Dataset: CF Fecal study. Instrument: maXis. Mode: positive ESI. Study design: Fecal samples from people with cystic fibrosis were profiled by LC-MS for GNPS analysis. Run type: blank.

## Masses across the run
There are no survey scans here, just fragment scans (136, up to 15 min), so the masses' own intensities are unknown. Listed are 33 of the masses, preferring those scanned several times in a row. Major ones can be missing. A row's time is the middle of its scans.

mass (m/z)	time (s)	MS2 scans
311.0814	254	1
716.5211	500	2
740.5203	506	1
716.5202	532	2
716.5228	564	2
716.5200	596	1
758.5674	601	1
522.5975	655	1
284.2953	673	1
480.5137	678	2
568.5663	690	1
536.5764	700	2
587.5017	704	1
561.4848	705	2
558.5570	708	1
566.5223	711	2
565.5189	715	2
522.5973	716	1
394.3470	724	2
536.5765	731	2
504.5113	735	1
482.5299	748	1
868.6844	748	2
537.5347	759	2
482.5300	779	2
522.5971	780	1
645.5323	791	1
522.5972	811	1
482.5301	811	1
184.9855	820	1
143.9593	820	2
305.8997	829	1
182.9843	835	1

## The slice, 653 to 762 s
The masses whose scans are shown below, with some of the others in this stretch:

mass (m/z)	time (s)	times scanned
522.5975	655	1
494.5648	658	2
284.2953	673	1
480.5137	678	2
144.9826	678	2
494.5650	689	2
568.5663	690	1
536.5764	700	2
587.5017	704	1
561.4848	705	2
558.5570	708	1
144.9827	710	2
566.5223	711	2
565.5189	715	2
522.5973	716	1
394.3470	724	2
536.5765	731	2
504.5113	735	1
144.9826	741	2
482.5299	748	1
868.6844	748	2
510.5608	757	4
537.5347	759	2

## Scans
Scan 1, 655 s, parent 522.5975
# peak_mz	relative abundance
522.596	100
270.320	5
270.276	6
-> Ion formula probably C36H76N+. This scan alone may not settle the call.

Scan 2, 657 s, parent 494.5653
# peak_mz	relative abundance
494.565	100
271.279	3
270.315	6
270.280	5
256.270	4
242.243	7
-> Ion formula probably C34H72N+.

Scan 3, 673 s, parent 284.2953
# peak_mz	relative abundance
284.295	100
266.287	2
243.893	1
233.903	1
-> Ion formula C18H38NO+; adduct and structure open.

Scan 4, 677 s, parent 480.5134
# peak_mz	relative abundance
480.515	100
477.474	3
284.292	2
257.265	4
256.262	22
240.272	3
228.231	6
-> Fragments: 256.262 C16H34NO+, 228.231 C14H30NO+. C32H66NO+; most likely C32H65NO as [M+H]+. No structure assigned. Estimated probability 0.97.
Possible structures for C32H65NO [M+H]+ (probability): N-octadecyltetradecanamide, CCCCCCCCCCCCCCCCCCNC(=O)CCCCCCCCCCCCC, p=0.28 | N-hexadecylhexadecanamide, CCCCCCCCCCCCCCCCNC(=O)CCCCCCCCCCCCCCC, p=0.24 | N-tetradecyloctadecanamide, CCCCCCCCCCCCCCCCCC(=O)NCCCCCCCCCCCCCC, p=0.07 | other, p=0.41

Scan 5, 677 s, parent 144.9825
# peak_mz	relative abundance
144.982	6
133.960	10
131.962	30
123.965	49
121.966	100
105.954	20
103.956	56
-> Reads as inorganic or metal-containing ion. Estimated probability 0.80.

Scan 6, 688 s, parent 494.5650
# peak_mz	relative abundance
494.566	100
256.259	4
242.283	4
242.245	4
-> Ion formula probably C34H72N+.

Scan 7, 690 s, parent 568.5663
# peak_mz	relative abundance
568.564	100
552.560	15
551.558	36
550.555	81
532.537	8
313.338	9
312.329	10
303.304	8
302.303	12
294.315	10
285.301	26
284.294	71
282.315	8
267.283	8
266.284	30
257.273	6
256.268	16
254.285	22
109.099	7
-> Losses from the precursor: H2O to 550.555. Assigned ions: 550.555 C36H72NO2+, 284.294 C18H38NO+. Likely the lipid Cer 36:0;O2 (C36H73NO3, [M+H]+). Estimated probability 0.87.

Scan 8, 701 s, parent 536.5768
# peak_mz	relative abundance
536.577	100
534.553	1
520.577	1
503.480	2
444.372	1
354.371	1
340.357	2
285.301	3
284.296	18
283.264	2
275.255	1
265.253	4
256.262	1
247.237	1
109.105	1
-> Peaks explained: 354.371 C23H48NO+, 340.357 C22H46NO+, 284.296 C18H38NO+, 265.253 C18H33O+, 256.262 C16H34NO+. C36H74NO+; most likely C36H73NO as [M+H]+. No structure assigned. Estimated probability 0.78.
Possible structures for C36H73NO [M+H]+ (probability): N-octadecyloctadecanamide, CCCCCCCCCCCCCCCCCCNC(=O)CCCCCCCCCCCCCCCCC, p=0.49 | other, p=0.51

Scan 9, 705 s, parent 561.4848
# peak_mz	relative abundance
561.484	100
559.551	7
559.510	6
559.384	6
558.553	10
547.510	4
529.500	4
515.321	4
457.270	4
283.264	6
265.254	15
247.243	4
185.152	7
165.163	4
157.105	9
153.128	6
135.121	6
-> Ion formula C34H66NaO4+; adduct and structure open. Another ion of the same compound would help confirm this.

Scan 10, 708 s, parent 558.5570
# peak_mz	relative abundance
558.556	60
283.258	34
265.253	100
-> C36H73NNaO+; most likely C36H73NO as [M+Na]+. No structure assigned. Another ion of the same compound would help confirm this. Estimated probability 0.76.

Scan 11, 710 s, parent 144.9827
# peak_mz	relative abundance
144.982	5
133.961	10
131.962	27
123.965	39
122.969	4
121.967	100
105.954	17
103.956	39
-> Reads as inorganic or metal-containing ion. Estimated probability 0.80.

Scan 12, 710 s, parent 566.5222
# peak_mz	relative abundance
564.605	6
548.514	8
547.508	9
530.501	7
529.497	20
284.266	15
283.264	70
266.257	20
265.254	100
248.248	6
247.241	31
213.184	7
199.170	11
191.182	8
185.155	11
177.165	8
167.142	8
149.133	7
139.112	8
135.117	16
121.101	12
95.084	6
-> Ion formula C36H69O4+; adduct and structure open. Estimated probability 0.91. Class: Fatty Acyls. What was isolated is the M+1 isotope of that ion.

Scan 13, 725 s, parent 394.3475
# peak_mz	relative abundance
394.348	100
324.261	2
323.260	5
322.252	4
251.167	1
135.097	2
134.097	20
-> Fragment formulas: 322.252 C23H32N+, 134.097 C9H12N+. [M+H]+ of C28H43N, probably DODPA, CC(C)(C)CC(C)(C)c1ccc(Nc2ccc(C(C)(C)CC(C)(C)C)cc2)cc1. Estimated probability 0.71. Class: Benzene and substituted derivatives.
Possible structures for C28H43N [M+H]+ (probability): DODPA, CC(C)(C)CC(C)(C)c1ccc(Nc2ccc(C(C)(C)CC(C)(C)C)cc2)cc1, p=0.71 | CCCCCC(C)(C)c1ccc(Nc2ccc(C(C)(C)CCCCC)cc2)cc1, p=0.12 | CCC(C)(C)C(C)(C)c1ccc(Nc2ccc(C(C)(C)C(C)(C)CC)cc2)cc1, p=0.04 | other, p=0.13

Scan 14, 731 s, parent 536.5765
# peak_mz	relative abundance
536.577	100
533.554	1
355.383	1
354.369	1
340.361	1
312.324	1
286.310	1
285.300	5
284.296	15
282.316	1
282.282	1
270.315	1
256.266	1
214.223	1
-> Assigned ions: 312.324 C20H42NO+, 284.296 C18H38NO+. Tentatively N-octadecyloctadecanamide, CCCCCCCCCCCCCCCCCCNC(=O)CCCCCCCCCCCCCCCCC or a related isomer (C36H73NO, [M+H]+). Estimated probability 0.66.

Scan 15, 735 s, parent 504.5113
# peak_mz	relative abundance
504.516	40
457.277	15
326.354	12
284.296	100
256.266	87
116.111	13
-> Ion formula probably C32H67NNaO+. Another ion of the same compound would help confirm this.

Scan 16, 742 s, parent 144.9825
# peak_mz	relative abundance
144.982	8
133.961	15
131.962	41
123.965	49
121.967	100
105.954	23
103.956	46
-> Reads as inorganic or metal-containing ion. Estimated probability 0.80.

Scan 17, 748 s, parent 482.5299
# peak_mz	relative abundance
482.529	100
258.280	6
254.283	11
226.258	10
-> Ion formula C32H68NO+; adduct and structure open. This scan alone may not settle the call. Estimated probability 0.91.

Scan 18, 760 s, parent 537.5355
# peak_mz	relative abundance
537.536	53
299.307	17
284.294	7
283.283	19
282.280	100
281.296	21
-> Assigned ions: 282.280 C18H36NO+, 281.296 C18H37N2+. Tentatively N-[2-(hexadecanoylamino)ethyl]hexadecanamide, CCCCCCCCCCCCCCCC(=O)NCCNC(=O)CCCCCCCCCCCCCCC or a related isomer (C34H68N2O2, [M+H]+). Estimated probability 0.67. Class: Fatty Acyls.

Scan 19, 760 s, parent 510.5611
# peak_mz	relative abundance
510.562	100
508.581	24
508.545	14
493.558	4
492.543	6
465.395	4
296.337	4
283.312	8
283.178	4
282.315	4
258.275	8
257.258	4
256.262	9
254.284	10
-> Ion formula C34H72NO+; adduct and structure open. This scan alone may not settle the call.

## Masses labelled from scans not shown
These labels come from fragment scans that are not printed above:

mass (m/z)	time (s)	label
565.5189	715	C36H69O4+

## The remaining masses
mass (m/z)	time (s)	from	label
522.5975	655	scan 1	tentatively C36H76N+
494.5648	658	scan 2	tentatively C34H72N+
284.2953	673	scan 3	probably C18H38NO+
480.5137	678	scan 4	probably C32H65NO [M+H]+
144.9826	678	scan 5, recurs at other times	probably an inorganic or metal-containing ion (perhaps background, or a peak's tail)
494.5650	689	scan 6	tentatively C34H72N+
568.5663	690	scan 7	likely Cer 36:0;O2, C36H73NO3 [M+H]+
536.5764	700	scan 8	probably C36H73NO [M+H]+
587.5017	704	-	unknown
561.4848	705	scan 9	probably C34H66NaO4+
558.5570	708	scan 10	probably C36H73NO [M+Na]+
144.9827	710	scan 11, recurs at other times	probably an inorganic or metal-containing ion (perhaps background, or a peak's tail)
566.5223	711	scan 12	perhaps an isotope peak of C36H69O4+
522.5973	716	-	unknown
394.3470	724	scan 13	likely DODPA, C28H43N [M+H]+, usually a lab contaminant
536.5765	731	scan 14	tentatively N-octadecyloctadecanamide or an isomer, C36H73NO [M+H]+, usually a lab contaminant
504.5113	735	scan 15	tentatively C32H67NNaO+
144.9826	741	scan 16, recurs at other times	probably an inorganic or metal-containing ion (perhaps background, or a peak's tail)
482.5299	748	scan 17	probably C32H68NO+
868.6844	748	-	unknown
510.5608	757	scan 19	probably C34H72NO+
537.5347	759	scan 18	tentatively N-[2-(hexadecanoylamino)ethyl]hexadecanamide or an isomer, C34H68N2O2 [M+H]+, usually a lab contaminant